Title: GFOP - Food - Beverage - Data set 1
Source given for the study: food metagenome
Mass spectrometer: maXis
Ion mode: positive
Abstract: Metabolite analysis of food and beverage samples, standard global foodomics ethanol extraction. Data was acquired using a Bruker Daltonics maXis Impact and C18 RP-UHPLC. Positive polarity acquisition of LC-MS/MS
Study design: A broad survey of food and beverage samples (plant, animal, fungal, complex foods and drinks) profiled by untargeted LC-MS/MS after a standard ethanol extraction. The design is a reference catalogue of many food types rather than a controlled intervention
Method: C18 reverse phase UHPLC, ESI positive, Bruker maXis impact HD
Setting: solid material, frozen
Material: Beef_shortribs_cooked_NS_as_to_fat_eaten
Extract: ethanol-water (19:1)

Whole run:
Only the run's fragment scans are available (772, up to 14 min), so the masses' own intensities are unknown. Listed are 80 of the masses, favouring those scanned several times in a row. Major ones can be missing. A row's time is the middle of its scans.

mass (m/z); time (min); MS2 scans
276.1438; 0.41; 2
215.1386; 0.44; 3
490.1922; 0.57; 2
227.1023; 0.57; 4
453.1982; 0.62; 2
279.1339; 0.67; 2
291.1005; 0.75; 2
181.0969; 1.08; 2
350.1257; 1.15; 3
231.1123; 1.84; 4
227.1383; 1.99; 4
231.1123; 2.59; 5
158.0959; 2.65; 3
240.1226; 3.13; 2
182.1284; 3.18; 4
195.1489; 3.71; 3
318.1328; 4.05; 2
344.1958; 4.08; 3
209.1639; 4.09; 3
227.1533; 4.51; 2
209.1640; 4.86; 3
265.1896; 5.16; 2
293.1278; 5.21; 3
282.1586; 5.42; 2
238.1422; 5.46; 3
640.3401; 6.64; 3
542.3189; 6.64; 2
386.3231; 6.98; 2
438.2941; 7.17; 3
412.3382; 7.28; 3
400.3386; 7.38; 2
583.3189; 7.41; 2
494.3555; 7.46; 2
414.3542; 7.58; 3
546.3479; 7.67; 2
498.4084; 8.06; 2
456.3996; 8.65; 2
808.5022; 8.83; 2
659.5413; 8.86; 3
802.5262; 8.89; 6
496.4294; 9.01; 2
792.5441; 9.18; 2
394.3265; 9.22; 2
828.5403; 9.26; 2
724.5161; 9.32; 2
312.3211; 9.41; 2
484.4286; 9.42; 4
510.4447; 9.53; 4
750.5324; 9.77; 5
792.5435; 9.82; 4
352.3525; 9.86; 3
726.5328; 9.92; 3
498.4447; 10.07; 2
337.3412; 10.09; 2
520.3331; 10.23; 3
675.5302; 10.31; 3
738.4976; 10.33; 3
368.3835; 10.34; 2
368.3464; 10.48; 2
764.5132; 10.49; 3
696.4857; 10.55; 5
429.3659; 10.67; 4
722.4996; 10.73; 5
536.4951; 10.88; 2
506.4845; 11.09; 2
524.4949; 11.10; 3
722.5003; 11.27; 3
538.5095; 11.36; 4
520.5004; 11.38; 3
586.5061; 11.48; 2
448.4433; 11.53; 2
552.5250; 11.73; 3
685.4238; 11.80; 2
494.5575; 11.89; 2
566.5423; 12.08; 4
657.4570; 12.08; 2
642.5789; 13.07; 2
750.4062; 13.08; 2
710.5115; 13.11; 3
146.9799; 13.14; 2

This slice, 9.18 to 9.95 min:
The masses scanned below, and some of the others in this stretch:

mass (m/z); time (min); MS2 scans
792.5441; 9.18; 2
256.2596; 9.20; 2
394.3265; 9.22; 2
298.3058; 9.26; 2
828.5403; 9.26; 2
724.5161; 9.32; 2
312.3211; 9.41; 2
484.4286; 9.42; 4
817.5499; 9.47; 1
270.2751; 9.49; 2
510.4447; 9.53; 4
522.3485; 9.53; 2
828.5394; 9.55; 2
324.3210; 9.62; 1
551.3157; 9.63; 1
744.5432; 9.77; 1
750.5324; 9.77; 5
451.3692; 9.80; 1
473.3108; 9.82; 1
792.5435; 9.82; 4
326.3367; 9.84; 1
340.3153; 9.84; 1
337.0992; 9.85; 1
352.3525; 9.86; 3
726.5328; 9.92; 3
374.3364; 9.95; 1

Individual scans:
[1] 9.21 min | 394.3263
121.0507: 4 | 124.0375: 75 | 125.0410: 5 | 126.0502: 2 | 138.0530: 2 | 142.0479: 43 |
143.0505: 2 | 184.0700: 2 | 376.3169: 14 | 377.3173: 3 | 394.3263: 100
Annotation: Tentative composition C24H44NO3+. Confidence 0.53.
Peak assignments:
  124.0375 = C6H6NO2+
  142.0479 = C6H8NO3+
  376.3169 = C24H42NO2+ (loss of H2O)
  394.3263 = C24H44NO3+ precursor

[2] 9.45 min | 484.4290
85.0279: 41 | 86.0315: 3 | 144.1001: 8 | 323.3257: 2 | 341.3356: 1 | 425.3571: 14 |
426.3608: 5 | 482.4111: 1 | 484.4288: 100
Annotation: The ion is C29H58NO4+. Confidence 1.00.
Peak assignments:
  85.0279 = C4H5O2+
  144.1001 = C7H14NO2+
  323.3257 = C22H43O+ (loss of C7H15NO3)
  425.3571 = C26H49O4+ (loss of C3H9N)
  484.4288 = C29H58NO4+ precursor

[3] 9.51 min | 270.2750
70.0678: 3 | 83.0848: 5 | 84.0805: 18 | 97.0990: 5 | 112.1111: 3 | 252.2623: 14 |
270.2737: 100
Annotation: By mass alone: 112.1111 C7H14N+, 97.0990 C7H13+.

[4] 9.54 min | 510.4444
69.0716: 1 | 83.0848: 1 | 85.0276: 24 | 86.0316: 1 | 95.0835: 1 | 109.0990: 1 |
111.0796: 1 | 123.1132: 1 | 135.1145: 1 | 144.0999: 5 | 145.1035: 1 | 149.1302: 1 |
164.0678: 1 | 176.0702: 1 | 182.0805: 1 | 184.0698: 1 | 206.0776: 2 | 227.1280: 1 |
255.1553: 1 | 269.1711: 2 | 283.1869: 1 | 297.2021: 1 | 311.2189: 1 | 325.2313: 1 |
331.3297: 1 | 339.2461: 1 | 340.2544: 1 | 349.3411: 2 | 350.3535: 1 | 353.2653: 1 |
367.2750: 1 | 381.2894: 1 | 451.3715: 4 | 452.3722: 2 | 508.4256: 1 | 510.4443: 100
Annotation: A weak lead: CAR 24:1, C31H60NO4, [M]+. Confidence 0.62.
Peak assignments:
  85.0276 = C4H5O2+
  135.1145 = C10H15+
  144.0999 = C7H14NO2+
  255.1553 = C14H23O4+
  269.1711 = C15H25O4+
  297.2021 = C17H29O4+
  311.2189 = C18H31O4+ (loss of C13H29N)
  349.3411 = C24H45O+ (loss of C7H15NO3)
  451.3715 = C28H51O4+ (loss of C3H9N)
  510.4443 = C31H60NO4+ precursor

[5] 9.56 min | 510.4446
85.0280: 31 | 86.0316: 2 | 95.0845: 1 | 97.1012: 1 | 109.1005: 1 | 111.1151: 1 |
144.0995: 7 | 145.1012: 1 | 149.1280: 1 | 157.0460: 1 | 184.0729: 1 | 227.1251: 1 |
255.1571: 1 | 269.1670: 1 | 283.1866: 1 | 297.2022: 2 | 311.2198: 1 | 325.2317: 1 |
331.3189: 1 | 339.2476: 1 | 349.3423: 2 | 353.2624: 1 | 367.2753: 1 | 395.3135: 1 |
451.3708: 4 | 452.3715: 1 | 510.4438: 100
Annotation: A weak lead: CAR 24:1, C31H60NO4, [M]+. Confidence 0.56.
Peak assignments:
  85.0280 = C4H5O2+
  144.0995 = C7H14NO2+
  297.2022 = C17H29O4+
  339.2476 = C20H35O4+ (loss of C11H25N)
  349.3423 = C24H45O+ (loss of C7H15NO3)
  451.3708 = C28H51O4+ (loss of C3H9N)
  510.4438 = C31H60NO4+ precursor

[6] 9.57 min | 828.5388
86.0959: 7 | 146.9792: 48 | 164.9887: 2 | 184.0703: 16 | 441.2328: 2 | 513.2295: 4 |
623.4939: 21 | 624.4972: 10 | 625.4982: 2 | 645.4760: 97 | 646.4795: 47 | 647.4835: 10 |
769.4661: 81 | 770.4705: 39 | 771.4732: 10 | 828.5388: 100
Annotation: The ion is C46H80NNaO8P+. Confidence 0.98.
Peak assignments:
  86.0959 = C5H12N+
  769.4661 = C43H71NaO8P+ (loss of C3H9N)
  828.5388 = C46H80NNaO8P+ precursor

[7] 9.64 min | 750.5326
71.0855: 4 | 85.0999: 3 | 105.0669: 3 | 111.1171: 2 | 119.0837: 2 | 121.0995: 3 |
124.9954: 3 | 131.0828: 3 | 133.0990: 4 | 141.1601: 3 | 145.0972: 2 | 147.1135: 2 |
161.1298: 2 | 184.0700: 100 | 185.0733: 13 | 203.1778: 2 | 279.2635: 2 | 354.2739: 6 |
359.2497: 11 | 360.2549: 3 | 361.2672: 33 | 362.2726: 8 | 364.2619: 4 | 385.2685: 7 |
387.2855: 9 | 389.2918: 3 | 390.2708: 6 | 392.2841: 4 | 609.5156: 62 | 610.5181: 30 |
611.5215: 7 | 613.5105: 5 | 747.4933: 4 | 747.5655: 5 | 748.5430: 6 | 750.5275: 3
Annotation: The ion is C43H77NO7P+. Confidence 0.97. Class: Glycerophospholipids.
Peak assignments:
  387.2855 = C25H39O3+
  390.2708 = C20H41NO4P+

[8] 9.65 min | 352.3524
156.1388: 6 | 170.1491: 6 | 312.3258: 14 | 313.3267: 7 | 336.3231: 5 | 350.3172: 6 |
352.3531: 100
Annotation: The ion is C23H46NO+. Confidence 0.92.
Peak assignments:
  156.1388 = C9H18NO+ (loss of C14H28)
  312.3258 = C20H42NO+ (loss of C3H4)
  336.3231 = C22H42NO+ (loss of CH4)
  352.3531 = C23H46NO+ precursor

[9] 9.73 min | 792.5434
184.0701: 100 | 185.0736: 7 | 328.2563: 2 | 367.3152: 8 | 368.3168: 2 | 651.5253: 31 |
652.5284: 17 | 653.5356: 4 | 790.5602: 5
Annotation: The ion is C45H79NO8P+. Confidence 0.97.
Peak assignments:
  367.3152 = C23H43O3+

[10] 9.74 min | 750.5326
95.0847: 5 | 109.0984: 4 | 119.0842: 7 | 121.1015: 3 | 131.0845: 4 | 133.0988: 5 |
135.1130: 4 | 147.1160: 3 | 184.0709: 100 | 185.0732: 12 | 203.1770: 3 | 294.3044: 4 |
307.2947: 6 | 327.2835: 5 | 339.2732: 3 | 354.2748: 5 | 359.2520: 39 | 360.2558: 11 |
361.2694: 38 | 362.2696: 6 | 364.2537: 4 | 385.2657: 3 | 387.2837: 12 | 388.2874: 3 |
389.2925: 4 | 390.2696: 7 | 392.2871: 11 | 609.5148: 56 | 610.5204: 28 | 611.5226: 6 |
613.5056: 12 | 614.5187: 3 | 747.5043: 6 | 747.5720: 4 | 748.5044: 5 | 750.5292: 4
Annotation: The ion is C43H77NO7P+. Confidence 1.00.
Peak assignments:
  95.0847 = C7H11+
  119.0842 = C9H11+
  133.0988 = C10H13+
  184.0709 = C5H15NO4P+
  307.2947 = C21H39O+
  361.2694 = C23H37O3+
  362.2696 = C22H36NO3+
  392.2871 = C20H43NO4P+

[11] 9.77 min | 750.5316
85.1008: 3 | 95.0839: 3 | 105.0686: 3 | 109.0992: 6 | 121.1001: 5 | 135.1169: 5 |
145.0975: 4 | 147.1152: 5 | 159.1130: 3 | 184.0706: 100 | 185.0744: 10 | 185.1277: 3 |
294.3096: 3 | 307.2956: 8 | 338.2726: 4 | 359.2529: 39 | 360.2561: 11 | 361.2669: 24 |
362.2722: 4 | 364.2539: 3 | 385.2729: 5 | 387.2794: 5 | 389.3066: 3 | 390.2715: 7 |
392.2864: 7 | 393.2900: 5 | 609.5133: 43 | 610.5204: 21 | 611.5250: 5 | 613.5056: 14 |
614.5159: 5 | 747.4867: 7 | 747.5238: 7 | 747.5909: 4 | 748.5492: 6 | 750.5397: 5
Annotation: The ion is C43H77NO7P+. Confidence 0.99.
Peak assignments:
  109.0992 = C8H13+
  121.1001 = C9H13+
  135.1169 = C10H15+
  147.1152 = C11H15+
  184.0706 = C5H15NO4P+
  307.2956 = C21H39O+
  359.2529 = C23H35O3+
  390.2715 = C20H41NO4P+
  392.2864 = C20H43NO4P+
  750.5397 = C43H77NO7P+ precursor

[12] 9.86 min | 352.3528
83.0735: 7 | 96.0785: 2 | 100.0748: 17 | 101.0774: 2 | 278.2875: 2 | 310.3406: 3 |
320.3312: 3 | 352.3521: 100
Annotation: Tentative composition C23H46NO+. Confidence 0.51.
Peak assignments:
  96.0785 = C6H10N+
  100.0748 = C5H10NO+
  320.3312 = C22H42N+ (loss of CH4O)
  352.3521 = C23H46NO+ precursor

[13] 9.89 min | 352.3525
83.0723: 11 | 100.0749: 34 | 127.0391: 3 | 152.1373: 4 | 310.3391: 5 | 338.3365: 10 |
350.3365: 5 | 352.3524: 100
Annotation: Tentative composition C23H46NO+. Confidence 0.51.
Peak assignments:
  100.0749 = C5H10NO+
  338.3365 = C22H44NO+ (loss of CH2)
  352.3524 = C23H46NO+ precursor

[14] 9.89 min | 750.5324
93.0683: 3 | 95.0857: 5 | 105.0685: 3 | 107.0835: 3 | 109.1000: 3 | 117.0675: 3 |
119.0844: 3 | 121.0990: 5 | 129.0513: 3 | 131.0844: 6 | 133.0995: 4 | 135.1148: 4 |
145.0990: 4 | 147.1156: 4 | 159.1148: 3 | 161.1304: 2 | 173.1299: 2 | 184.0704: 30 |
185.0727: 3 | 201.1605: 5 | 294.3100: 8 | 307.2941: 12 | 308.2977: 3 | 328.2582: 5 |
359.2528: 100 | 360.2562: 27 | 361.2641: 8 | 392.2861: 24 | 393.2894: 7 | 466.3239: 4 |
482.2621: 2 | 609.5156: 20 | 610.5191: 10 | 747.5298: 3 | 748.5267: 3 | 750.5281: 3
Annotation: The ion is C43H77NO7P+. Confidence 0.99.
Peak assignments:
  95.0857 = C7H11+
  121.0990 = C9H13+
  131.0844 = C10H11+
  133.0995 = C10H13+
  135.1148 = C10H15+
  147.1156 = C11H15+
  184.0704 = C5H15NO4P+
  201.1605 = C15H21+
  359.2528 = C23H35O3+
  392.2861 = C20H43NO4P+

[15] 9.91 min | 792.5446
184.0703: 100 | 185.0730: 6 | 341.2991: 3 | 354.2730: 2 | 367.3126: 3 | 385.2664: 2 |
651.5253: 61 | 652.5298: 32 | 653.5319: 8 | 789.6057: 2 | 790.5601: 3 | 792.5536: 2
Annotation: The ion is C45H79NO8P+. Confidence 0.97.
Peak assignments:
  184.0703 = C5H15NO4P+
  792.5536 = C45H79NO8P+ precursor

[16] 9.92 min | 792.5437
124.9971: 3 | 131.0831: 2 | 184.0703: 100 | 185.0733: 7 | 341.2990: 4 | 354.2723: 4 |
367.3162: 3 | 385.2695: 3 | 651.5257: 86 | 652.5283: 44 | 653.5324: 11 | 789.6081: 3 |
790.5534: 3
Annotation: The ion is C45H79NO8P+. Confidence 1.00.
Peak assignments:
  184.0703 = C5H15NO4P+

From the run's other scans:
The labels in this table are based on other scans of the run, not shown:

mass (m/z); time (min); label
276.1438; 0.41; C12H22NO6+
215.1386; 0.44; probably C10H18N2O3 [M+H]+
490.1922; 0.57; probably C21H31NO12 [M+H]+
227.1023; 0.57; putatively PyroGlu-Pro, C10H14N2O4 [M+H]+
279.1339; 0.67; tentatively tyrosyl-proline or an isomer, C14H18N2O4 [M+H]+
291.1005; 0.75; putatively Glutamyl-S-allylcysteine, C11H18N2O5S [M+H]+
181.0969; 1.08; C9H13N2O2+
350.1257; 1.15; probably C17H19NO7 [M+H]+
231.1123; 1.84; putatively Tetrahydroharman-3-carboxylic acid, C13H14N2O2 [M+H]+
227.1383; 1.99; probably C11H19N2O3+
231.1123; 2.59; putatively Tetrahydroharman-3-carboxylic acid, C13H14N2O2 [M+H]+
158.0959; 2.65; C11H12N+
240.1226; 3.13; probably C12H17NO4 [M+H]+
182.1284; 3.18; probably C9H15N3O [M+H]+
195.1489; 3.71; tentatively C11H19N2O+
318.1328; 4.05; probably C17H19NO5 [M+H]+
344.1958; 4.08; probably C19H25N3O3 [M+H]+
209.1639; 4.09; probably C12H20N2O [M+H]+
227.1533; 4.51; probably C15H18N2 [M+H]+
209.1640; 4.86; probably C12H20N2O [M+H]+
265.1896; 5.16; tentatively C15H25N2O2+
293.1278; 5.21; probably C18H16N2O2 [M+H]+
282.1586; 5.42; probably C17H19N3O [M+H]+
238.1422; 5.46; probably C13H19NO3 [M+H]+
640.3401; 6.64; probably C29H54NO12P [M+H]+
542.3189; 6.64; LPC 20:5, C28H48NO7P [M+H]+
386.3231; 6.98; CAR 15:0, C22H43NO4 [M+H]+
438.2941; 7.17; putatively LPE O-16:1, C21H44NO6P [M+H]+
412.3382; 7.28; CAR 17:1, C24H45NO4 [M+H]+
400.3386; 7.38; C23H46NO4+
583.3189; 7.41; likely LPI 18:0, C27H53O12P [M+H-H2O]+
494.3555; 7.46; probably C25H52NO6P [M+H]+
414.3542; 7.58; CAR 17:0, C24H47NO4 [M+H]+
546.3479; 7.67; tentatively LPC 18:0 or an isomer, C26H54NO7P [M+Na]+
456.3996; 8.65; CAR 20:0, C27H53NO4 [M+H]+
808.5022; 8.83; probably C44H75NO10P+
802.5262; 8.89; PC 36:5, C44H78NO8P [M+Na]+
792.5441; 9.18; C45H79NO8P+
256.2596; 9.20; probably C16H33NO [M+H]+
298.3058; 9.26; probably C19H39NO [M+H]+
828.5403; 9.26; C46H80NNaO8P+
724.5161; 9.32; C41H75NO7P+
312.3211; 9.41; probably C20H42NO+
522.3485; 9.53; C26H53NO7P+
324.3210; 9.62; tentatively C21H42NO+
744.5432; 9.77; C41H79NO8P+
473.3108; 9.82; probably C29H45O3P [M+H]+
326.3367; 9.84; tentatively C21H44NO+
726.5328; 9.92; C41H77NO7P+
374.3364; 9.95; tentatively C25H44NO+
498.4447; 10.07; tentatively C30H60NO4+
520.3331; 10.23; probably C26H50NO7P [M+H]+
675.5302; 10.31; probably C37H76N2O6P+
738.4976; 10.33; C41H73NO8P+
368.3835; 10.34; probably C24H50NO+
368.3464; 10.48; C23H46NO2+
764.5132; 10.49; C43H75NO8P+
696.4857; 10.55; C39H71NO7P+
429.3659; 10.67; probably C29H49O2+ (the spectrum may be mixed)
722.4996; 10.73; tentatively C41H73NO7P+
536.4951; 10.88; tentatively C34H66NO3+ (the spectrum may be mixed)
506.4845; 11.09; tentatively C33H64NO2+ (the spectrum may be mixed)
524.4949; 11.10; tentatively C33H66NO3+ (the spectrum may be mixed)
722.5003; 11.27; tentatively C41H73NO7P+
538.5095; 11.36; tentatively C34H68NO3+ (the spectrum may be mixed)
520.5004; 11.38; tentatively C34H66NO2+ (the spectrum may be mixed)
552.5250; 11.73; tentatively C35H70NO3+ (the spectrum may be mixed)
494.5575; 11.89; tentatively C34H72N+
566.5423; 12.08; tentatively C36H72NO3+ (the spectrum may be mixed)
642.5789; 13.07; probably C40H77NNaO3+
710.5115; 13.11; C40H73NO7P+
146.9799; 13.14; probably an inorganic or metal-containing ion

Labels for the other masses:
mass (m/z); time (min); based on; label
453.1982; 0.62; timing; probably [2M+H]+ of the molecule that gives 227.1023 (putatively PyroGlu-Pro)
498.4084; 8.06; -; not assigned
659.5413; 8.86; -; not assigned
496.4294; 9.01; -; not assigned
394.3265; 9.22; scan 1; tentatively C24H44NO3+
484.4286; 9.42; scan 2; C29H58NO4+
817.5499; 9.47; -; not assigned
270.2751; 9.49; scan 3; not assigned
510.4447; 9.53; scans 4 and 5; tentatively CAR 24:1, C31H60NO4 [M]+
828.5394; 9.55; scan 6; C46H80NNaO8P+
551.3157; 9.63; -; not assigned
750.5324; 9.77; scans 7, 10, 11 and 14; C43H77NO7P+
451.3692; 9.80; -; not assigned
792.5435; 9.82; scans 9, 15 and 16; C45H79NO8P+
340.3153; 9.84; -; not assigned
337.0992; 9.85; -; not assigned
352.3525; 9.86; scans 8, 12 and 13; C23H46NO+
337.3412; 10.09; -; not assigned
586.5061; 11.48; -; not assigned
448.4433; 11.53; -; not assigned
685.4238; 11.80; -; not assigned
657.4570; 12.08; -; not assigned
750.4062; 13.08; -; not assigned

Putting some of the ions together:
- At 0.57 min, 2 masses probably come from one molecule, putatively PyroGlu-Pro (C10H14N2O4): 227.1023 [M+H]+ and 453.1982 [2M+H]+.